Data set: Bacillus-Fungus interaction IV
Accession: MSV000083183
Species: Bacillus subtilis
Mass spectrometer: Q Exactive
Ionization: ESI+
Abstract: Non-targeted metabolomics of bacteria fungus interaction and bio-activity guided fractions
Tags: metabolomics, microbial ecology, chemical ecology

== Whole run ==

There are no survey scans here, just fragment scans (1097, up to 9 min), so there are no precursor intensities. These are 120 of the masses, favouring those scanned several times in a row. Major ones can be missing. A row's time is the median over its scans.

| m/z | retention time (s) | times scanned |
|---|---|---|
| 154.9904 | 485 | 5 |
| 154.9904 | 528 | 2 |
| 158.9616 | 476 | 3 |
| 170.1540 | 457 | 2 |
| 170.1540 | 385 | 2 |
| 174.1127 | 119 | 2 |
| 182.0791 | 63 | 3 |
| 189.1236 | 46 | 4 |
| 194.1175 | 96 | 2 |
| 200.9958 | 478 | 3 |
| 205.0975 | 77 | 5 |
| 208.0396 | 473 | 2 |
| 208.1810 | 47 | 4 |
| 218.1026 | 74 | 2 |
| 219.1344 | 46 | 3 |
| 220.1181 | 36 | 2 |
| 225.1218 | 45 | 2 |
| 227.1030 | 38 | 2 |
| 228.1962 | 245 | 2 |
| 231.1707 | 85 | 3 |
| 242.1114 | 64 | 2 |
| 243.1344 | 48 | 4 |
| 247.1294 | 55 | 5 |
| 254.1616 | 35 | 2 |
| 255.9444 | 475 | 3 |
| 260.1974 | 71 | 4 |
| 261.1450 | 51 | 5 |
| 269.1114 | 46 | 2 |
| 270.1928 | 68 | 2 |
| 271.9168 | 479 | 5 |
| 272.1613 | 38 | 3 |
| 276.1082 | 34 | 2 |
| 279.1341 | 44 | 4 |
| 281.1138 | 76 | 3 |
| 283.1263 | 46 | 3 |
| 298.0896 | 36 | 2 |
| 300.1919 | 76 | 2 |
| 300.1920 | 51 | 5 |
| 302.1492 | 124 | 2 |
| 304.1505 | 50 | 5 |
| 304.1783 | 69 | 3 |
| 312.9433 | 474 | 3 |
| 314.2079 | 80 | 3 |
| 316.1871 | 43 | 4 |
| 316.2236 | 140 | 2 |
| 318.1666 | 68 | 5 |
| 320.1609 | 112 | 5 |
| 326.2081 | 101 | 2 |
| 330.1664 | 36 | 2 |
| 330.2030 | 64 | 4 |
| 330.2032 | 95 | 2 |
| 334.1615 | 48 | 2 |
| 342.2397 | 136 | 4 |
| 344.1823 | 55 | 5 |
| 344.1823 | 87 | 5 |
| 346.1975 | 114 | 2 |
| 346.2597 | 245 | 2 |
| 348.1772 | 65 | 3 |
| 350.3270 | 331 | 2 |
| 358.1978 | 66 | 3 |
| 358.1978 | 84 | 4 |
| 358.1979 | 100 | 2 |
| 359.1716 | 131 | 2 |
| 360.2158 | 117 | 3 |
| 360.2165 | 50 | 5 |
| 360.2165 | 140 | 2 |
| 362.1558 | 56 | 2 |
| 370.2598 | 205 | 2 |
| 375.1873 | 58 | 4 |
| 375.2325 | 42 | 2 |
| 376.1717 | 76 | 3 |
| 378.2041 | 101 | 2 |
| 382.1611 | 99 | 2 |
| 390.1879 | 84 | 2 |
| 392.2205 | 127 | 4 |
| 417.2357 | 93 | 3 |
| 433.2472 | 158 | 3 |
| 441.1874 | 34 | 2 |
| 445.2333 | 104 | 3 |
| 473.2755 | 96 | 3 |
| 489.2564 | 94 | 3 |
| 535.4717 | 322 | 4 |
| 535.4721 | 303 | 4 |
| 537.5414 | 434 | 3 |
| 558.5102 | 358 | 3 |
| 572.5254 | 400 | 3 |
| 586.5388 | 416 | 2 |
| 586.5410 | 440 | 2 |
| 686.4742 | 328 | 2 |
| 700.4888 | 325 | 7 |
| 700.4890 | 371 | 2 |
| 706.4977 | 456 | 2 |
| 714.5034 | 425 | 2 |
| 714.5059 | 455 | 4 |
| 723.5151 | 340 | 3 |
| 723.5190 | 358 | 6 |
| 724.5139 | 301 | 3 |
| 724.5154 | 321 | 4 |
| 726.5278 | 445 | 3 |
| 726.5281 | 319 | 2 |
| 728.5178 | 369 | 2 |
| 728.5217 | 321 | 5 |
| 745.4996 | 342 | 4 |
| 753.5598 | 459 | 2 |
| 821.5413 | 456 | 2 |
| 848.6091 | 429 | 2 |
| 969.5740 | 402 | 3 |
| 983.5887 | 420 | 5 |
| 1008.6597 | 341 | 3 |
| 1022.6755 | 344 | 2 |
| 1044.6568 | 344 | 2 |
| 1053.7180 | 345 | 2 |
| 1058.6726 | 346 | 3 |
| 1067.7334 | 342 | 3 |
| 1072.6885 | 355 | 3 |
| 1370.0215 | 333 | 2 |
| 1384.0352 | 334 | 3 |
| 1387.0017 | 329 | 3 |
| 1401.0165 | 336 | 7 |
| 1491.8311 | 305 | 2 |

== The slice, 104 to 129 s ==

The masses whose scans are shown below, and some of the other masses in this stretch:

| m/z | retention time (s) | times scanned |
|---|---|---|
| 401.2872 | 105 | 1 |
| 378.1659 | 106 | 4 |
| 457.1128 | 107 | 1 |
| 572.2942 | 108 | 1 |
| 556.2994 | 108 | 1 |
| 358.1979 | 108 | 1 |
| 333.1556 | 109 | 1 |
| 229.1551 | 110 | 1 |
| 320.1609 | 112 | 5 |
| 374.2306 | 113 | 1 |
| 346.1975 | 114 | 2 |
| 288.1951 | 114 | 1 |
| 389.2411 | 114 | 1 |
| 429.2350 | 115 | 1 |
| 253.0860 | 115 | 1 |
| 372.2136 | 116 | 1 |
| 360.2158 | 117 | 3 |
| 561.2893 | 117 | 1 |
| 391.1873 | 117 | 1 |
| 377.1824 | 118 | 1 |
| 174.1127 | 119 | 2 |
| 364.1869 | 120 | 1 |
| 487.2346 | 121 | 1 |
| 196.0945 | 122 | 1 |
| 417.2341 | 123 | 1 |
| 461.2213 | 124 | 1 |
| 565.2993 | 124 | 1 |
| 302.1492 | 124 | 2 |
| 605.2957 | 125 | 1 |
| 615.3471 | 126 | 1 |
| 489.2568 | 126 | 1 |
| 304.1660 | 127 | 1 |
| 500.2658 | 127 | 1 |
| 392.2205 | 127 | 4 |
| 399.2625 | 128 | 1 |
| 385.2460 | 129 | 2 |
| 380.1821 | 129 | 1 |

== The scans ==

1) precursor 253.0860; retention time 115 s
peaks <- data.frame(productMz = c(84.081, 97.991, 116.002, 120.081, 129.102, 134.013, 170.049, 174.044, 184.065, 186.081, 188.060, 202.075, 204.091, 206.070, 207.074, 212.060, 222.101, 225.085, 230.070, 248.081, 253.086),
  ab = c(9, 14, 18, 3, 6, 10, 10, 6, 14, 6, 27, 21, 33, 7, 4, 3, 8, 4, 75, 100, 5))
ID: Likely calcium adduct ion: CaC10H17N2O3+. (p = 0.66)

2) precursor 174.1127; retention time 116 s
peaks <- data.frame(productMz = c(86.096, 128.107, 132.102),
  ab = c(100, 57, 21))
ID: Neutral losses: C2H2O to 132.102, CH2O2 to 128.107. [M+H]+ of C8H15NO3; a weak lead is N-acetyl-l-leucine, CC(=O)NC(CC(C)C)C(=O)O or something close to it. (p = 0.63) Likely class: Carboxylic acids and derivatives.

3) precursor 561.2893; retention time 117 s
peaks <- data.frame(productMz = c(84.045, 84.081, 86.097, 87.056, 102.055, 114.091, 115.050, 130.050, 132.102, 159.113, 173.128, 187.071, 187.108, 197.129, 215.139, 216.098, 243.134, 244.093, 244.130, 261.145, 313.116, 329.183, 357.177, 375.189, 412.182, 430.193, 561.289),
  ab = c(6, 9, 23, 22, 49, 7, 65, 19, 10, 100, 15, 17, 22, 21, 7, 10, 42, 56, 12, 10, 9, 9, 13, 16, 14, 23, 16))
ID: Peaks explained: 430.193 C17H28N5O8+, 244.093 C9H14N3O5+, 243.134 C11H19N2O4+, 159.113 C7H15N2O2+, 115.050 C4H7N2O2+, 102.055 C4H8NO2+. [M+H]+ of C23H40N6O10; a weak lead is CCC(C)C(NC(=O)C(CCC(=O)O)NC(=O)C(CO)NC(=O)CNC(=O)CNC(=O)C(N)C(C)C)C(=O)O or something close to it. (p = 0.52)

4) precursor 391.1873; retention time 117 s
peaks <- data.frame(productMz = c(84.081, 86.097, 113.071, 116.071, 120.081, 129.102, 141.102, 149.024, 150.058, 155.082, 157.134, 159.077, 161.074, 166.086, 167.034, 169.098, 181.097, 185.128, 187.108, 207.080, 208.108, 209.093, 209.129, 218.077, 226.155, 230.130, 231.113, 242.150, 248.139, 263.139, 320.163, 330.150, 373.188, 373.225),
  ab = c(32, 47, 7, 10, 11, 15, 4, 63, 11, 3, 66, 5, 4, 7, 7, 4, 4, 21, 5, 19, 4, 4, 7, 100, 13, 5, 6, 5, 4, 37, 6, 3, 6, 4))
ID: Ion formula probably C20H27N2O6+. This ion alone may not settle the call. (p = 0.52)

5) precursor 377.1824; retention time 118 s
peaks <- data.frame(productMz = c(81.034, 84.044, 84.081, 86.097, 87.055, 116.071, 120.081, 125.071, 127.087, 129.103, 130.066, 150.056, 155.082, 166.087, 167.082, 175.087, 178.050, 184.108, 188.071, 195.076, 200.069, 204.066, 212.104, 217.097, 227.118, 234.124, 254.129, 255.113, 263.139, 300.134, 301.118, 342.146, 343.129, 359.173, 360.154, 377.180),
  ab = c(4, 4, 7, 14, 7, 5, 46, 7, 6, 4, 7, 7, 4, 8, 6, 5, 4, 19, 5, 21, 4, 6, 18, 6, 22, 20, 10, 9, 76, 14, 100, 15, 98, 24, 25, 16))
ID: Neutral losses: H2O to 359.173, H2O + NH3 to 342.146. [M+H]+ of C18H24N4O5; a weak lead is Asn-Pro-Phe, NC(=O)CC(N)C(=O)N1CCCC1C(=O)NC(Cc1ccccc1)C(=O)O or something close to it. (p = 0.60)

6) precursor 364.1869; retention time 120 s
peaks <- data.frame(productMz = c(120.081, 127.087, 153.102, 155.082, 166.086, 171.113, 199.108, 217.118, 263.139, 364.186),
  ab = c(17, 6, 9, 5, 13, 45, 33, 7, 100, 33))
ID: Likely Thr-Pro-Phe, CC(O)C(N)C(=O)N1CCCC1C(=O)NC(Cc1ccccc1)C(=O)O or a close isomer (C18H25N3O5, [M+H]+). (p = 0.76) Likely class: Polypeptides.

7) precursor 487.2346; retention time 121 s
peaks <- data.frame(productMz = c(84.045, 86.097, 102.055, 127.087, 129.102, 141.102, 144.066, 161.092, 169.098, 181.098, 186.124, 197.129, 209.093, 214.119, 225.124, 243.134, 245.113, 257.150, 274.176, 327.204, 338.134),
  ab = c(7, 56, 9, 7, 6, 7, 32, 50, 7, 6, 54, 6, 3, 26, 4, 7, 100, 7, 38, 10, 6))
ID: Low-mass fragments fit 161.092 C6H13N2O3+, 144.066 C6H10NO3+, 141.102 C7H13N2O+, 102.055 C4H8NO2+, 86.097 C5H12N+. Commonly read as 86.097 (leucine or isoleucine immonium), though other structures fit. No formula scored well. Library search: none.

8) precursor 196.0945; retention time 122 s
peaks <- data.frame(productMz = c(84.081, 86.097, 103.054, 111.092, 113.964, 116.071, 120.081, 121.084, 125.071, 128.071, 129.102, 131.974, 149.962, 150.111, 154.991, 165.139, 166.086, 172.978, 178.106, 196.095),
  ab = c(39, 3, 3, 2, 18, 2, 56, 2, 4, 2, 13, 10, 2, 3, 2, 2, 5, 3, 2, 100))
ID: Comes out with scan 2, and together they fit one molecule, C8H15NO3, as [M+H]+ there and [M+Na]+ here. So this ion is probably C8H15NNaO3+.
Candidates for C8H15NO3 [M+Na]+, with the chance of each: N-acetyl-l-leucine, CC(=O)NC(CC(C)C)C(=O)O 0.37; N-Acetyl-allo-isoleucine, CCC(C)C(NC(C)=O)C(=O)O 0.14; none of these 0.49

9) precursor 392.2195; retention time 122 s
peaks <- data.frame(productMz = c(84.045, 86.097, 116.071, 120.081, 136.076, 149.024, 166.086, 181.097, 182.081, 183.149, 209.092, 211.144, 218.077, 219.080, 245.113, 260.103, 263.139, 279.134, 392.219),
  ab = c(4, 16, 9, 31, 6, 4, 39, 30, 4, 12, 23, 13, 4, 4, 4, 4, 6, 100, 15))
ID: Fragment formulas: 279.134 C14H19N2O4+, 166.086 C9H12NO2+. [M+H]+ of C20H29N3O5; a weak lead is Ile-Pro-Tyr, CCC(C)C(N)C(=O)N1CCCC1C(=O)NC(Cc1ccc(O)cc1)C(=O)O or something close to it. (p = 0.51)

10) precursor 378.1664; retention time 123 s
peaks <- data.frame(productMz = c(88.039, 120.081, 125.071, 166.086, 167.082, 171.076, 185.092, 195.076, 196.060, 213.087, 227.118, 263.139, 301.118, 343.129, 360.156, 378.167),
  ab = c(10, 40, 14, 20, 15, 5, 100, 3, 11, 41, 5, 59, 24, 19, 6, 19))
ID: Neutral losses: H2O + NH3 to 343.129. [M+H]+ of C18H23N3O6; a weak lead is Asp-Pro-Phe, NC(CC(=O)O)C(=O)N1CCCC1C(=O)NC(Cc1ccccc1)C(=O)O or something close to it. (p = 0.54) Likely class: Polypeptides.

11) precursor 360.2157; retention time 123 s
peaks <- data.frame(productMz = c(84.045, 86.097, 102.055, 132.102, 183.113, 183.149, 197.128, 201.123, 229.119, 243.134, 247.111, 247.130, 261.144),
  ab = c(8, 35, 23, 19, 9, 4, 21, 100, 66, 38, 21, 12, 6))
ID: [M+H]+ of C16H29N3O6; a weak lead is Leu-Glu-Val, CC(C)CC(N)C(=O)NC(CCC(=O)O)C(=O)NC(C(=O)O)C(C)C or something close to it. (p = 0.50)

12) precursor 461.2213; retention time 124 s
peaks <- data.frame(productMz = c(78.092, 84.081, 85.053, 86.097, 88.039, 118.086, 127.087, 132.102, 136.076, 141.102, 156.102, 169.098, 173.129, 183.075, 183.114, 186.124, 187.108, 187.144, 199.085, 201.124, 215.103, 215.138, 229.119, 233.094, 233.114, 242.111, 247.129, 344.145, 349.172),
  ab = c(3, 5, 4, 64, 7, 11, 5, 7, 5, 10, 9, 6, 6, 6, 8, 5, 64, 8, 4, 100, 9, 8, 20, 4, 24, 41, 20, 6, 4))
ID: Low-mass fragments fit 141.102 C7H13N2O+, 132.102 C6H14NO2+, 118.086 C5H12NO2+, 88.039 C3H6NO2+, 86.097 C5H12N+. Commonly read as 86.097 (leucine or isoleucine immonium), though other structures fit. No formula scored well. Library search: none.

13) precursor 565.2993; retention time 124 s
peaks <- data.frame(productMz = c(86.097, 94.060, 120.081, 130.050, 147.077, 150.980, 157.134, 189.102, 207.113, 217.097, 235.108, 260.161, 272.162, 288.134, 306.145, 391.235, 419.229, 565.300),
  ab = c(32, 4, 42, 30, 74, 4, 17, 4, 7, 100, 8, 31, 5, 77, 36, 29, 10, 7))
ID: Low-mass fragments fit 157.134 C8H17N2O+, 147.077 C5H11N2O3+, 130.050 C5H8NO3+, 120.081 C8H10N+, 86.097 C5H12N+. Commonly read as 120.081 (phenylalanine immonium), 86.097 (leucine or isoleucine immonium), though other structures fit. Formula candidates: C26H41N6O8+ 0.18. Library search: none.

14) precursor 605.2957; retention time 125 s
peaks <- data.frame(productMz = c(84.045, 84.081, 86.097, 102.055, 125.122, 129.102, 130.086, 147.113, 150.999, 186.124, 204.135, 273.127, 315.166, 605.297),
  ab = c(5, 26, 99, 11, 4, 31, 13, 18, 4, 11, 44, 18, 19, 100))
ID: Assigned ions: 204.135 C8H18N3O3+, 129.102 C6H13N2O+, 86.097 C5H12N+, 84.081 C5H10N+. Ion formula probably C25H45N6O9S+. (p = 0.82) Likely class: Polypeptides.

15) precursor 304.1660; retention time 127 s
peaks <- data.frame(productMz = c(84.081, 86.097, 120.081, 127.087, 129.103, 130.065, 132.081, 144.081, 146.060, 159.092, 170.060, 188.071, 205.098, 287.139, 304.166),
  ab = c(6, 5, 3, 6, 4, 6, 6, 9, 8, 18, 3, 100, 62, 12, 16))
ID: Neutral losses: NH3 to 287.139. [M+H]+ of C16H21N3O3; a weak lead is Val-trp, CC(C)C(N)C(=O)NC(Cc1c[nH]c2ccccc12)C(=O)O or something close to it. (p = 0.62) Likely class: Carboxylic acids and derivatives.

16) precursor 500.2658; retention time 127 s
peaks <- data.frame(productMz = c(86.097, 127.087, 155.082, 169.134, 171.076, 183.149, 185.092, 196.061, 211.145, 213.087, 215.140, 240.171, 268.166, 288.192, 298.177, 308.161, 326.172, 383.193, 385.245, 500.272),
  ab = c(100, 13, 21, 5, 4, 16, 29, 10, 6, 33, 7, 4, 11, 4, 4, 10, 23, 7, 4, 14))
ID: Low-mass fragments fit 169.134 C9H17N2O+, 155.082 C7H11N2O2+, 86.097 C5H12N+. Commonly read as 86.097 (leucine or isoleucine immonium), though other structures fit. No formula scored well. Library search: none.

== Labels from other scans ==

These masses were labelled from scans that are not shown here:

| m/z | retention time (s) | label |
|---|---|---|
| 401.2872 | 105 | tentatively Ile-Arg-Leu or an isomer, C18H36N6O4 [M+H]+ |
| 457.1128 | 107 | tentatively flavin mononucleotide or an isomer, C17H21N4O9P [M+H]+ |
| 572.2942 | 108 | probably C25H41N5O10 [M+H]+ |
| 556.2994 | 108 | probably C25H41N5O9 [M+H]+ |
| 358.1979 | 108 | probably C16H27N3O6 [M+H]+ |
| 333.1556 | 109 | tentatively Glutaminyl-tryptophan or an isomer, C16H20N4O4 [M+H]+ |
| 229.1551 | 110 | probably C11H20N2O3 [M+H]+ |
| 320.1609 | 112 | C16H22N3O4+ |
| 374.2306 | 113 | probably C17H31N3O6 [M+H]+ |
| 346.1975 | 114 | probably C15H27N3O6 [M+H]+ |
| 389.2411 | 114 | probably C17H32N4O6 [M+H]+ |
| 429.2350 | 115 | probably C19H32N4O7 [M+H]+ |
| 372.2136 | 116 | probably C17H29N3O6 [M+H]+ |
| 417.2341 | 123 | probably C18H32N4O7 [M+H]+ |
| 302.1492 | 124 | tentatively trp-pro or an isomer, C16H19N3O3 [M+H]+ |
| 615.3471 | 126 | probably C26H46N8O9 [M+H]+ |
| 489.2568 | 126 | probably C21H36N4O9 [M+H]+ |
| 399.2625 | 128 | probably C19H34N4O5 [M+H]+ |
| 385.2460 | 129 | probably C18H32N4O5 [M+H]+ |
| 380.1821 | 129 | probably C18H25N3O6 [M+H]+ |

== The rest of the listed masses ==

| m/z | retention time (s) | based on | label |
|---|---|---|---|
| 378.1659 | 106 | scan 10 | tentatively Asp-Pro-Phe or an isomer, C18H23N3O6 [M+H]+ |
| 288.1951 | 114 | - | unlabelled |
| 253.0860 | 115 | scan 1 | probably a calcium adduct ion |
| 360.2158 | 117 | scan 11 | tentatively Leu-Glu-Val or an isomer, C16H29N3O6 [M+H]+ |
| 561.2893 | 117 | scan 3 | tentatively CCC(C)C(NC(=O)C(CCC(=O)O)NC(=O)C(CO)NC(=O)CNC(=O)CNC(=O)C(N)C(C)C)C(=O)O or an isomer, C23H40N6O10 [M+H]+ |
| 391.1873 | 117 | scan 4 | tentatively C20H27N2O6+ |
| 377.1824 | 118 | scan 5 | tentatively Asn-Pro-Phe or an isomer, C18H24N4O5 [M+H]+ |
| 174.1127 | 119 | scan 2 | tentatively N-acetyl-l-leucine or an isomer, C8H15NO3 [M+H]+ |
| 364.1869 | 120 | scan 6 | likely Thr-Pro-Phe or an isomer, C18H25N3O5 [M+H]+ |
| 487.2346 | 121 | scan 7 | unlabelled |
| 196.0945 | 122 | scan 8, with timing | probably [M+Na]+ of the molecule that gives 174.1127 (tentatively N-acetyl-l-leucine or an isomer) |
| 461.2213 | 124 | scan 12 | unlabelled |
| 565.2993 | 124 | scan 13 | unlabelled |
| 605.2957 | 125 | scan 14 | tentatively C25H45N6O9S+ |
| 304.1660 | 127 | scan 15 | tentatively Val-trp or an isomer, C16H21N3O3 [M+H]+ |
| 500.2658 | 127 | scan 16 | unlabelled |
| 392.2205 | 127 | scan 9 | tentatively Ile-Pro-Tyr or an isomer, C20H29N3O5 [M+H]+ |

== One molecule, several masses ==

- At 119 s, 2 masses probably come from one molecule, tentatively N-acetyl-l-leucine or an isomer (C8H15NO3): 174.1127 [M+H]+ and 196.0945 [M+Na]+.